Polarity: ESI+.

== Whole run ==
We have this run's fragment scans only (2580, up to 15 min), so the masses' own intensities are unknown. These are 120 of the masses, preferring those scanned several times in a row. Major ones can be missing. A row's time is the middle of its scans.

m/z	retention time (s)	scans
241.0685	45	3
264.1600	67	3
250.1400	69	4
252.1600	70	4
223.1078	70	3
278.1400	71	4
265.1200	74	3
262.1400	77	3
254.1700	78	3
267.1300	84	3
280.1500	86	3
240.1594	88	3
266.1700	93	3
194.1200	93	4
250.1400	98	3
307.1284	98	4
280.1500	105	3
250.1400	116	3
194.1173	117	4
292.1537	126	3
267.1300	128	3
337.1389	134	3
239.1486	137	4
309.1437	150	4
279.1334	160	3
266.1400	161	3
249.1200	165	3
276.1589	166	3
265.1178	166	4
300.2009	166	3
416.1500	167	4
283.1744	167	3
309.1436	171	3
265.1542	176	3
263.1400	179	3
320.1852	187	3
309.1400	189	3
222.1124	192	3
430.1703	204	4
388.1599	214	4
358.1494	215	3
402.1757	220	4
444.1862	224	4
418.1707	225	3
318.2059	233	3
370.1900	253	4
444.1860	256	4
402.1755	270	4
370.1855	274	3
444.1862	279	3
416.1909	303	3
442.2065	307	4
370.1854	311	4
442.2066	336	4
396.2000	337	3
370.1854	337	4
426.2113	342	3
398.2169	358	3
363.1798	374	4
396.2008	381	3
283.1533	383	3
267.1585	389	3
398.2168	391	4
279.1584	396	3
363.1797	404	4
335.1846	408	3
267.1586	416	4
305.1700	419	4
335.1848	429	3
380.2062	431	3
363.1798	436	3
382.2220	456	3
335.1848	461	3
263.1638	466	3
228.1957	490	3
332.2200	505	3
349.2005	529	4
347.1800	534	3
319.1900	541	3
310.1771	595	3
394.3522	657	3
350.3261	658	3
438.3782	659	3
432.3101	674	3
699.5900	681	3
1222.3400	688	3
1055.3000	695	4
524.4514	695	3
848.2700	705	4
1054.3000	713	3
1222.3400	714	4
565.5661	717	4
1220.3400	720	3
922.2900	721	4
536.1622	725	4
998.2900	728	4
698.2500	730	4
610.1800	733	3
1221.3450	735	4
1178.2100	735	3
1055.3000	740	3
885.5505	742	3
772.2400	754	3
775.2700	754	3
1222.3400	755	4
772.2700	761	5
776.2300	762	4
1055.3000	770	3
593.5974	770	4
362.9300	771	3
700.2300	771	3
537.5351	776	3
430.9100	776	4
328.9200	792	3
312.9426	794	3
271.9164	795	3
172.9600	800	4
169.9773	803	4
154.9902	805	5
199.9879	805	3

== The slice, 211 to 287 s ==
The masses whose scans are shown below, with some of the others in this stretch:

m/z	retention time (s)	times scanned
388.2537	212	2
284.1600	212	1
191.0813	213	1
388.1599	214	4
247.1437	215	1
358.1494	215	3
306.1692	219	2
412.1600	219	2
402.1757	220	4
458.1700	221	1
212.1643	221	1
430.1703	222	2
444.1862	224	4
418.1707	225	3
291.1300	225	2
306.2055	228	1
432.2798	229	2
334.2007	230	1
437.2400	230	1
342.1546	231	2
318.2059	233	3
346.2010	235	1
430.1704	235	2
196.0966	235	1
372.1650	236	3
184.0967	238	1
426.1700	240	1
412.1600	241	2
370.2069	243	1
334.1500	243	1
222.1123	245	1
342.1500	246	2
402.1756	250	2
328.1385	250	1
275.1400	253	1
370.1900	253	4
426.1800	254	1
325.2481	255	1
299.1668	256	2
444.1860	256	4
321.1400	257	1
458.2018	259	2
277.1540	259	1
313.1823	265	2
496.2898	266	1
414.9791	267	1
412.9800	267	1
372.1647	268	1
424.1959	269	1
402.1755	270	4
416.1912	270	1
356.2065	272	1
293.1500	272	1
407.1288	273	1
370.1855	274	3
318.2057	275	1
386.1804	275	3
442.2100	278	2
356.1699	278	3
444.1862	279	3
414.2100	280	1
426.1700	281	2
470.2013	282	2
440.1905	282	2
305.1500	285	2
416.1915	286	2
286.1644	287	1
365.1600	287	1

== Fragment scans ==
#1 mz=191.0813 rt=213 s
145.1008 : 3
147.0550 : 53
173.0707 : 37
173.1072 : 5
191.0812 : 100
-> Likely formula C10H10N2O2 ([M+H]+, ion C10H11N2O2+).
Chance of each structure for C10H10N2O2 [M+H]+: 3-(2-Hydroxyethyl)quinazolin-4(3H)-one, O=c1c2ccccc2ncn1CCO, p=0.10 | 2-[(1S)-1-hydroxyethyl]-1H-quinazolin-4-one, CC(O)c1nc(O)c2ccccc2n1, p=0.05 | not listed, p=0.85
Annotated peaks: m/z 147.0550 C8H7N2O+ (C2H4O lost) | m/z 173.0707 C10H9N2O+ (H2O lost) | m/z 191.0812 precursor

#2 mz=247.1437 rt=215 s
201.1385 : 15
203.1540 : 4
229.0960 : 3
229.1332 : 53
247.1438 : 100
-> The ion is C14H19N2O2+.
Annotated peaks: m/z 201.1385 C13H17N2+ (CH2O2 lost) | m/z 203.1540 C13H19N2+ (CO2 lost) | m/z 229.1332 C14H17N2O+ (H2O lost) | m/z 247.1438 precursor

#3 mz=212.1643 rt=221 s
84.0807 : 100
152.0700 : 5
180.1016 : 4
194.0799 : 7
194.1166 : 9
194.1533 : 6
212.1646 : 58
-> The ion is C12H22NO2+.
Annotated peaks: m/z 84.0807 C5H10N+ | m/z 194.1533 C12H20NO+ (H2O lost) | m/z 212.1646 precursor

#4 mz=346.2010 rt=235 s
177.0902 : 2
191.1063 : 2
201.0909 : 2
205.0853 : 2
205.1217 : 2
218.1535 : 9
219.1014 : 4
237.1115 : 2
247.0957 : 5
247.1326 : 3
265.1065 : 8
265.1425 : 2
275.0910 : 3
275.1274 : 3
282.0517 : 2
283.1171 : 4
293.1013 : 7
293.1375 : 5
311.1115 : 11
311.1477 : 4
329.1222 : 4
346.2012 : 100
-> Unknown.

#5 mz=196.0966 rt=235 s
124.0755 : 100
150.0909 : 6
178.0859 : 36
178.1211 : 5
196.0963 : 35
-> The ion is C10H14NO3+.
Annotated peaks: m/z 124.0755 C7H10NO+ (C3H4O2 lost) | m/z 150.0909 C9H12NO+ (CH2O2 lost) | m/z 178.0859 C10H12NO2+ (H2O lost) | m/z 196.0963 precursor

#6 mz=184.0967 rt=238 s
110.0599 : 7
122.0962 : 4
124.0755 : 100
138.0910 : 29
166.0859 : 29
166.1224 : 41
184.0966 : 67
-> The ion is C9H14NO3+.
Annotated peaks: m/z 110.0599 C6H8NO+ (C3H6O2 lost) | m/z 122.0962 C8H12N+ (CH2O3 lost) | m/z 124.0755 C7H10NO+ (C2H4O2 lost) | m/z 138.0910 C8H12NO+ (CH2O2 lost) | m/z 166.0859 C9H12NO2+ (H2O lost) | m/z 184.0966 precursor

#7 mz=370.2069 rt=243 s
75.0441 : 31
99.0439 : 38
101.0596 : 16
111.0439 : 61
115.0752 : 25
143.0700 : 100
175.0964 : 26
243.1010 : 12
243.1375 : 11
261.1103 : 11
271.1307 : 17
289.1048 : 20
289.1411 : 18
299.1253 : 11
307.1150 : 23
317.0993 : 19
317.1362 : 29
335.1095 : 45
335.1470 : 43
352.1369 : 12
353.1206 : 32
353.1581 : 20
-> Ion formula probably C15H32NO9+. Much of the strong signal is not assigned to this ion.

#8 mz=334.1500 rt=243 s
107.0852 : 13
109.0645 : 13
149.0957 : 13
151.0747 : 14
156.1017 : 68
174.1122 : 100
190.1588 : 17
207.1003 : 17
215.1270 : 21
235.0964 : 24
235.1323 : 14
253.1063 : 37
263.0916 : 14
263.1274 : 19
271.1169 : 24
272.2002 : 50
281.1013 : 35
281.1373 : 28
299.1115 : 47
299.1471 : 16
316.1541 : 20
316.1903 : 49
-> Small ions: 174.1122 C8H16NO3+, 156.1017 C8H14NO2+, 109.0645 C7H9O+, 107.0852 C8H11+.

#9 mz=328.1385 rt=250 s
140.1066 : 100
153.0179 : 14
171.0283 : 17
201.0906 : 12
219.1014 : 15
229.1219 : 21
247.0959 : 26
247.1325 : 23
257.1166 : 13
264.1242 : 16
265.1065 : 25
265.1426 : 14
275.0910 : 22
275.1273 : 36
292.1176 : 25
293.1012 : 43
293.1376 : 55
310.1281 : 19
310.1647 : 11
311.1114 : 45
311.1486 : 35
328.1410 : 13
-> The ion is C15H22NO7+.
Annotated peaks: m/z 140.1066 C8H14NO+ | m/z 153.0179 C7H5O4+ | m/z 171.0283 C7H7O5+ | m/z 201.0906 C13H13O2+ | m/z 219.1014 C13H15O3+ | m/z 247.0959 C14H15O4+ | m/z 265.1065 C14H17O5+ (CH5NO2 lost) | m/z 275.0910 C15H15O5+ (2 H2O + NH3 lost) | m/z 292.1176 C15H18NO5+ (2 H2O lost) | m/z 293.1012 C15H17O6+ (H2O + NH3 lost) | m/z 310.1281 C15H20NO6+ (H2O lost) | m/z 311.1114 C15H19O7+ (NH3 lost) | m/z 328.1410 precursor

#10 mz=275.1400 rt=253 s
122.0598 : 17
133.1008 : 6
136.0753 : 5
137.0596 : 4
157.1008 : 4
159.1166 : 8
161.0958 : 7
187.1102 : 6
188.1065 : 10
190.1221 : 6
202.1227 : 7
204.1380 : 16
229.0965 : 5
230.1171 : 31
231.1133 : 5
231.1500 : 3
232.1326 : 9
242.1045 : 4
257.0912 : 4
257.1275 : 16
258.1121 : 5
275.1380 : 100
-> The ion is C15H19N2O3+.
Annotated peaks: m/z 122.0598 C7H8NO+ | m/z 133.1008 C10H13+ | m/z 136.0753 C8H10NO+ | m/z 137.0596 C8H9O2+ | m/z 157.1008 C12H13+ | m/z 159.1166 C12H15+ | m/z 161.0958 C11H13O+ | m/z 188.1065 C12H14NO+ (C3H5NO2 lost) | m/z 190.1221 C12H16NO+ (C3H3NO2 lost) | m/z 202.1227 C13H16NO+ (C2H3NO2 lost) | m/z 204.1380 C13H18NO+ (C2HNO2 lost) | m/z 229.0965 C13H13N2O2+ (C2H6O lost) | m/z 230.1171 C14H16NO2+ (CH3NO lost) | m/z 231.1133 C13H15N2O2+ (C2H4O lost) | m/z 232.1326 C14H18NO2+ (HNCO lost) | m/z 242.1045 C14H14N2O2+• | m/z 257.1275 C15H17N2O2+ (H2O lost) | m/z 258.1121 C15H16NO3+ (NH3 lost) | m/z 275.1380 precursor

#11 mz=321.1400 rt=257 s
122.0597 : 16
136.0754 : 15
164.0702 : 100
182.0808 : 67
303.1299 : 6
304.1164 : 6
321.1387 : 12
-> Formula C11H20N4O7 ([M+H]+), rings plus double bonds: 4. No structure assigned.
Annotated peaks: m/z 122.0597 C7H8NO+ | m/z 136.0754 C8H10NO+ | m/z 164.0702 C9H10NO2+ | m/z 182.0808 C9H12NO3+ | m/z 303.1299 C11H19N4O6+ (H2O lost) | m/z 321.1387 precursor

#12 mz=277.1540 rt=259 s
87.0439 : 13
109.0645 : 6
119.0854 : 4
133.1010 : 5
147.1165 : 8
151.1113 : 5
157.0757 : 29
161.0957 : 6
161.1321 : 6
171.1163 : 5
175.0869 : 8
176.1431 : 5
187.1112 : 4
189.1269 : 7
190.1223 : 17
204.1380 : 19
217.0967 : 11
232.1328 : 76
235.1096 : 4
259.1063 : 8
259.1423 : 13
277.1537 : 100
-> Likely formula C15H20N2O3 ([M+H]+, ion C15H21N2O3+).
Annotated peaks: m/z 87.0439 C4H7O2+ | m/z 109.0645 C7H9O+ | m/z 119.0854 C9H11+ | m/z 133.1010 C10H13+ | m/z 147.1165 C11H15+ | m/z 151.1113 C10H15O+ | m/z 157.0757 C10H9N2+ | m/z 161.0957 C11H13O+ | m/z 161.1321 C12H17+ | m/z 171.1163 C13H15+ | m/z 175.0869 C10H11N2O+ | m/z 176.1431 C12H18N+ | m/z 187.1112 C13H15O+ (C2H6N2O2 lost) | m/z 189.1269 C13H17O+ (C2H4N2O2 lost) | m/z 190.1223 C12H16NO+ (C3H5NO2 lost) | m/z 204.1380 C13H18NO+ (C2H3NO2 lost) | m/z 217.0967 C12H13N2O2+ (C3H8O lost) | m/z 232.1328 C14H18NO2+ (CH3NO lost) | m/z 277.1537 precursor

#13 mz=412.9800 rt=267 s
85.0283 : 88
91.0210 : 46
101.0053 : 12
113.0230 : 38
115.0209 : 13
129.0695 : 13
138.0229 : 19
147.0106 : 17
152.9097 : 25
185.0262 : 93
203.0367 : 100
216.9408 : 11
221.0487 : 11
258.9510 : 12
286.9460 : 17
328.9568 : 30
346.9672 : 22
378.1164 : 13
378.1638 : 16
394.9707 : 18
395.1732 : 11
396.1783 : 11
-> Likely metal adduct ion.

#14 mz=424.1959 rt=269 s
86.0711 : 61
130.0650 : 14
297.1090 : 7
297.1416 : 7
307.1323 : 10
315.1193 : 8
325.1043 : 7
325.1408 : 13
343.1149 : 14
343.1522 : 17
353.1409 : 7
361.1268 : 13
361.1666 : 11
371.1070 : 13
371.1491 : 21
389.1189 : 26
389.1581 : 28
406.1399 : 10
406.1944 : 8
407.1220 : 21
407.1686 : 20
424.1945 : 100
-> Ion formula probably C21H30NO8+. This ion alone may not settle the call.

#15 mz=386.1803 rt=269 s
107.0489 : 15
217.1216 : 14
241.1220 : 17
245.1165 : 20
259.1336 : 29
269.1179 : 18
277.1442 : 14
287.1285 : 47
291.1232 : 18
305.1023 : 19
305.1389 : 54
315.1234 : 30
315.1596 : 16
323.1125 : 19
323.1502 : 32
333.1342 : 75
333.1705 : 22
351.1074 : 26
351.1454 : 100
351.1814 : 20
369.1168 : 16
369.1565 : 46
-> Likely formula C18H24O8 ([M+NH4]+, ion C18H28NO8+).
Annotated peaks: m/z 107.0489 C7H7O+ | m/z 217.1216 C14H17O2+ | m/z 241.1220 C16H17O2+ | m/z 245.1165 C15H17O3+ | m/z 259.1336 C16H19O3+ | m/z 269.1179 C17H17O3+ | m/z 277.1442 C16H21O4+ | m/z 287.1285 C17H19O4+ | m/z 291.1232 C16H19O5+ | m/z 305.1023 C16H17O6+ | m/z 305.1389 C17H21O5+ | m/z 315.1234 C18H19O5+ | m/z 323.1125 C16H19O7+ | m/z 333.1342 C18H21O6+ (2 H2O + NH3 lost)

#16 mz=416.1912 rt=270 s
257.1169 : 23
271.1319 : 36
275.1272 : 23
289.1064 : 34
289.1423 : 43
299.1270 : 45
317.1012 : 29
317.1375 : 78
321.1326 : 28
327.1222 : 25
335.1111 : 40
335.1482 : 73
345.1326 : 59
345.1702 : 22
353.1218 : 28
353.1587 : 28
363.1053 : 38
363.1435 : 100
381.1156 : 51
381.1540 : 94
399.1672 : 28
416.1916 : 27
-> Likely formula C19H26O9 ([M+NH4]+, ion C19H30NO9+).
Annotated peaks: m/z 257.1169 C16H17O3+ | m/z 271.1319 C17H19O3+ | m/z 275.1272 C16H19O4+ | m/z 289.1064 C16H17O5+ | m/z 289.1423 C17H21O4+ | m/z 299.1270 C18H19O4+ | m/z 317.1012 C17H17O6+ | m/z 317.1375 C18H21O5+ | m/z 321.1326 C17H21O6+ | m/z 327.1222 C19H19O5+ | m/z 335.1111 C17H19O7+ | m/z 335.1482 C18H23O6+ | m/z 345.1326 C19H21O6+ | m/z 353.1218 C17H21O8+ | m/z 353.1587 C18H25O7+ (CH5NO2 lost) | m/z 363.1435 C19H23O7+ (2 H2O + NH3 lost) | m/z 381.1540 C19H25O8+ (H2O + NH3 lost) | m/z 416.1916 precursor

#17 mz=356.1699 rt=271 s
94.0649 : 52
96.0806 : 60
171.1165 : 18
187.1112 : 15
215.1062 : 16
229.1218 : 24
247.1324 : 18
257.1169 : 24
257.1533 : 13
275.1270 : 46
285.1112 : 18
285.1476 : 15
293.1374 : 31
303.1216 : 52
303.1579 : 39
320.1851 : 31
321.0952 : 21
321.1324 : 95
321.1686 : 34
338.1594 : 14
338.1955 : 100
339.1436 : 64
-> The ion is C17H26NO7+.
Annotated peaks: m/z 171.1165 C13H15+ | m/z 187.1112 C13H15O+ | m/z 215.1062 C14H15O2+ | m/z 229.1218 C15H17O2+ | m/z 247.1324 C15H19O3+ | m/z 257.1169 C16H17O3+ | m/z 275.1270 C16H19O4+ | m/z 285.1112 C17H17O4+ | m/z 293.1374 C16H21O5+ (CH5NO2 lost) | m/z 303.1216 C17H19O5+ (2 H2O + NH3 lost) | m/z 321.1324 C17H21O6+ (H2O + NH3 lost) | m/z 338.1594 C17H24NO6+ (H2O lost) | m/z 339.1436 C17H23O7+ (NH3 lost)

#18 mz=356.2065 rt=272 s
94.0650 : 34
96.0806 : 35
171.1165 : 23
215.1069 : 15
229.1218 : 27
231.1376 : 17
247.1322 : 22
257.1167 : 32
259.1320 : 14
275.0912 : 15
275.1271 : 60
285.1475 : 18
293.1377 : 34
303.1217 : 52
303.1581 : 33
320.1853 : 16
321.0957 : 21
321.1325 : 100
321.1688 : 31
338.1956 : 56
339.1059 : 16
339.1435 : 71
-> The ion is C18H30NO6+.
Annotated peaks: m/z 171.1165 C13H15+ | m/z 229.1218 C15H17O2+ | m/z 231.1376 C15H19O2+ | m/z 247.1322 C15H19O3+ | m/z 257.1167 C16H17O3+ | m/z 259.1320 C16H19O3+ | m/z 275.1271 C16H19O4+ | m/z 285.1475 C18H21O3+ | m/z 293.1377 C16H21O5+ | m/z 303.1581 C18H23O4+ (2 H2O + NH3 lost) | m/z 320.1853 C18H26NO4+ (2 H2O lost) | m/z 321.1688 C18H25O5+ (H2O + NH3 lost) | m/z 338.1956 C18H28NO5+ (H2O lost)

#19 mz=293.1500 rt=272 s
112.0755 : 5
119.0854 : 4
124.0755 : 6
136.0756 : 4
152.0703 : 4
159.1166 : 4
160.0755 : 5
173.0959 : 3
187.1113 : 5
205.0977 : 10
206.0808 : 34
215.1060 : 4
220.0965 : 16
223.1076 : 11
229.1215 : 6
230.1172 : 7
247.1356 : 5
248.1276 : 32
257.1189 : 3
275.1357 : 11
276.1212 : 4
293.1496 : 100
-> The ion is C15H21N2O4+. This scan alone may not settle the call.
Chance of each structure for C15H20N2O4 [M+H]+: Bripiodionen, CC(C)C1OC(=C2C(=O)C(CC(N)=O)N=C2O)C=CC1C, p=0.09 | Epiderstatin, CC1CC(C)C(O)=NC1=CC(=O)CC1CC(=O)N=C(O)C1, p=0.06 | not listed, p=0.85
Annotated peaks: m/z 112.0755 C6H10NO+ | m/z 119.0854 C9H11+ | m/z 124.0755 C7H10NO+ | m/z 136.0756 C8H10NO+ | m/z 152.0703 C8H10NO2+ | m/z 159.1166 C12H15+ | m/z 160.0755 C10H10NO+ | m/z 173.0959 C12H13O+ | m/z 187.1113 C13H15O+ | m/z 205.0977 C11H13N2O2+ (C4H8O2 lost) | m/z 206.0808 C11H12NO3+ (C4H9NO lost) | m/z 215.1060 C14H15O2+ (CH6N2O2 lost) | m/z 220.0965 C12H14NO3+ (C3H7NO lost) | m/z 223.1076 C11H15N2O3+ (C4H6O lost) | m/z 230.1172 C14H16NO2+ (CH5NO2 lost) | m/z 248.1276 C14H18NO3+ (CH3NO lost) | m/z 276.1212 C15H18NO4+ (NH3 lost) | m/z 293.1496 precursor

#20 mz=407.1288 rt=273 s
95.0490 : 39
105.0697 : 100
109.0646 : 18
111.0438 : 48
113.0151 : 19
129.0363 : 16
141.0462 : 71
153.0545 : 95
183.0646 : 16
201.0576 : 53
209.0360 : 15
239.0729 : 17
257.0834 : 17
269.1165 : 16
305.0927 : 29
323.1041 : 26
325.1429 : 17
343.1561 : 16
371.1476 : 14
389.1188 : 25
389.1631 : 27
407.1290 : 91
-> Likely formula C18H24O9 ([M+Na]+, ion C18H24NaO9+). This ion alone may not settle the call.
Annotated peaks: m/z 95.0490 C6H7O+ | m/z 105.0697 C8H9+ | m/z 109.0646 C7H9O+ | m/z 111.0438 C6H7O2+ | m/z 153.0545 C8H9O3+ | m/z 183.0646 C9H11O4+ | m/z 269.1165 C17H17O3+ | m/z 389.1188 C18H22NaO8+ (H2O lost) | m/z 407.1290 precursor

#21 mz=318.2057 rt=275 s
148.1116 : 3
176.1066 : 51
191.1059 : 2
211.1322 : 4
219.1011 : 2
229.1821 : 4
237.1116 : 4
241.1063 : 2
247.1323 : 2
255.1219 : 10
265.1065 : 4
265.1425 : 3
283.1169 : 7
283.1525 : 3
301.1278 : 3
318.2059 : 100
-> Ion formula probably C19H28NO3+.
Annotated peaks: m/z 148.1116 C10H14N+ | m/z 176.1066 C11H14NO+ | m/z 191.1059 C12H15O2+ | m/z 211.1322 C12H19O3+ | m/z 219.1011 C13H15O3+ (C6H13N lost) | m/z 247.1323 C15H19O3+ (C4H9N lost) | m/z 318.2059 precursor

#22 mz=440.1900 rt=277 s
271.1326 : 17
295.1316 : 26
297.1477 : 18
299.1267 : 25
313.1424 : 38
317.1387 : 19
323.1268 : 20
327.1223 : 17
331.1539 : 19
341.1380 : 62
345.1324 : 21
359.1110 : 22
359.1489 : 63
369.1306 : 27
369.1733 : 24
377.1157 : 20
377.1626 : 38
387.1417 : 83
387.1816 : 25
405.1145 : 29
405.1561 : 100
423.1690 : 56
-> Likely formula C21H26O9 ([M+NH4]+, ion C21H30NO9+).
Annotated peaks: m/z 271.1326 C17H19O3+ | m/z 295.1316 C19H19O3+ | m/z 297.1477 C19H21O3+ | m/z 299.1267 C18H19O4+ | m/z 313.1424 C19H21O4+ | m/z 317.1387 C18H21O5+ | m/z 323.1268 C20H19O4+ | m/z 327.1223 C19H19O5+ | m/z 331.1539 C19H23O5+ | m/z 341.1380 C20H21O5+ | m/z 345.1324 C19H21O6+ | m/z 359.1110 C19H19O7+ | m/z 359.1489 C20H23O6+ | m/z 387.1417 C21H23O7+ (2 H2O + NH3 lost)

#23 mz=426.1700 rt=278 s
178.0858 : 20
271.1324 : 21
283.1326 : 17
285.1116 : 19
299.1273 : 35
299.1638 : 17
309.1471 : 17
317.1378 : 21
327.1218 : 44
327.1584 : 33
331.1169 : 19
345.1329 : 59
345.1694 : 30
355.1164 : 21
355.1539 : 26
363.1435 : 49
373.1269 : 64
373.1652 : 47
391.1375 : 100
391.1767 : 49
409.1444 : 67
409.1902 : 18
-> Mass differences fit NH3 to 409.1444.

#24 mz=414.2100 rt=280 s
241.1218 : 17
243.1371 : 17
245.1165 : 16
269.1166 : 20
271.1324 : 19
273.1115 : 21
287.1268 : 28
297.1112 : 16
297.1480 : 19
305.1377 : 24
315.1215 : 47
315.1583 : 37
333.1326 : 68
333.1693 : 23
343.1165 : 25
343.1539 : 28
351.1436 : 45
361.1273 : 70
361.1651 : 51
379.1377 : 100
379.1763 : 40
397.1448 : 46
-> Likely formula C20H28O8 ([M+NH4]+, ion C20H32NO8+).
Annotated peaks: m/z 269.1166 C17H17O3+ | m/z 271.1324 C17H19O3+ | m/z 287.1268 C17H19O4+ | m/z 297.1112 C18H17O4+ | m/z 297.1480 C19H21O3+ | m/z 305.1377 C17H21O5+ | m/z 315.1215 C18H19O5+ | m/z 315.1583 C19H23O4+ | m/z 333.1326 C18H21O6+ | m/z 333.1693 C19H25O5+ | m/z 343.1539 C20H23O5+ | m/z 351.1436 C18H23O7+ | m/z 361.1651 C20H25O6+ (2 H2O + NH3 lost) | m/z 379.1763 C20H27O7+ (H2O + NH3 lost)

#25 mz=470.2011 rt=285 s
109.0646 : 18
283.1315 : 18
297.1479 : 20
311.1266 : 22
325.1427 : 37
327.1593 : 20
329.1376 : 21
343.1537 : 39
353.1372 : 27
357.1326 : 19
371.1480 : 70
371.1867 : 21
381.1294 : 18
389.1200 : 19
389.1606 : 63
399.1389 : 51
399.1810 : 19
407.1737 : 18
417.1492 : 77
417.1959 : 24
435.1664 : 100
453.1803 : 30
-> Likely formula C22H28O10 ([M+NH4]+, ion C22H32NO10+).
Annotated peaks: m/z 109.0646 C7H9O+ | m/z 297.1479 C19H21O3+ | m/z 311.1266 C19H19O4+ | m/z 325.1427 C20H21O4+ | m/z 327.1593 C20H23O4+ | m/z 329.1376 C19H21O5+ | m/z 343.1537 C20H23O5+ | m/z 353.1372 C21H21O5+ | m/z 357.1326 C20H21O6+ | m/z 371.1480 C21H23O6+ | m/z 389.1606 C21H25O7+

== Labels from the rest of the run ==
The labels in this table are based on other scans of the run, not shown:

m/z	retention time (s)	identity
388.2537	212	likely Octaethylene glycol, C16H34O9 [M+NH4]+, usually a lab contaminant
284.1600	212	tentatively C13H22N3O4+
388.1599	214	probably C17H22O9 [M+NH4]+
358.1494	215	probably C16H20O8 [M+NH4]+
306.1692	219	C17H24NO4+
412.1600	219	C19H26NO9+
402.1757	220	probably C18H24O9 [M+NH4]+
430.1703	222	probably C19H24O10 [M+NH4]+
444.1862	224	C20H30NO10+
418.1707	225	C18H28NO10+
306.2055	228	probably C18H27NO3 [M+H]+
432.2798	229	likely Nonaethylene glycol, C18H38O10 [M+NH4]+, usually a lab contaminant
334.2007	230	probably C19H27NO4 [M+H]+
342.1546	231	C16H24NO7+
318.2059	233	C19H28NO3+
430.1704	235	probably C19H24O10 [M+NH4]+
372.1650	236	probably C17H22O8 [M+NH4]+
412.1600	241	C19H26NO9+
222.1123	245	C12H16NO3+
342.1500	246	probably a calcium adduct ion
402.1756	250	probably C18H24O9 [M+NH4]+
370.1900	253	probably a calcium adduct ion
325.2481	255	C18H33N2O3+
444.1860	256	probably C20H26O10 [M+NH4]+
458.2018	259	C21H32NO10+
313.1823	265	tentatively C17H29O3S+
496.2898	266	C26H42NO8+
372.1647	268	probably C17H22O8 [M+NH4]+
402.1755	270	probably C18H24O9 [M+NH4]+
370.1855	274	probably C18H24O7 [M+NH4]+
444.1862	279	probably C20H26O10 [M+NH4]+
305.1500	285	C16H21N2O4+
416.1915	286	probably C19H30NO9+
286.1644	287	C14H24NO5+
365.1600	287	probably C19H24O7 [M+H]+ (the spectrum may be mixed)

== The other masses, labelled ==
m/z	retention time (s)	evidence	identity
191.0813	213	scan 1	probably C10H10N2O2 [M+H]+
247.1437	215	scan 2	C14H19N2O2+
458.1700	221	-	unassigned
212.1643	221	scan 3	C12H22NO2+
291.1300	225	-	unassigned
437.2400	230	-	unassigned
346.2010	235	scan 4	unassigned
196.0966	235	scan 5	C10H14NO3+
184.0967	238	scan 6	C9H14NO3+
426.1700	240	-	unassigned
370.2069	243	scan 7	tentatively C15H32NO9+ (the spectrum may be mixed)
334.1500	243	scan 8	unassigned
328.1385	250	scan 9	C15H22NO7+
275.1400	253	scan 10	C15H19N2O3+
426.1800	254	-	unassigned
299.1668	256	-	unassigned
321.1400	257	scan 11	probably C11H20N4O7 [M+H]+
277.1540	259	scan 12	probably C15H20N2O3 [M+H]+
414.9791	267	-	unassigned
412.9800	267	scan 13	probably a metal adduct ion
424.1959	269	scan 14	tentatively C21H30NO8+
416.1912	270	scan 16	probably C19H26O9 [M+NH4]+
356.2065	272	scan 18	C18H30NO6+
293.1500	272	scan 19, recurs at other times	probably C15H21N2O4+ (perhaps background, or a peak's tail)
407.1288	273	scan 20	probably C18H24O9 [M+Na]+
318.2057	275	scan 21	tentatively C19H28NO3+
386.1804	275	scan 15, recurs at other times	probably C18H24O8 [M+NH4]+ (perhaps background, or a peak's tail)
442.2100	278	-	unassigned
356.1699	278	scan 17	C17H26NO7+
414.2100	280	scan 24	probably C20H28O8 [M+NH4]+
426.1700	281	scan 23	unassigned
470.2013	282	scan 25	probably C22H28O10 [M+NH4]+
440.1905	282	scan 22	probably C21H26O9 [M+NH4]+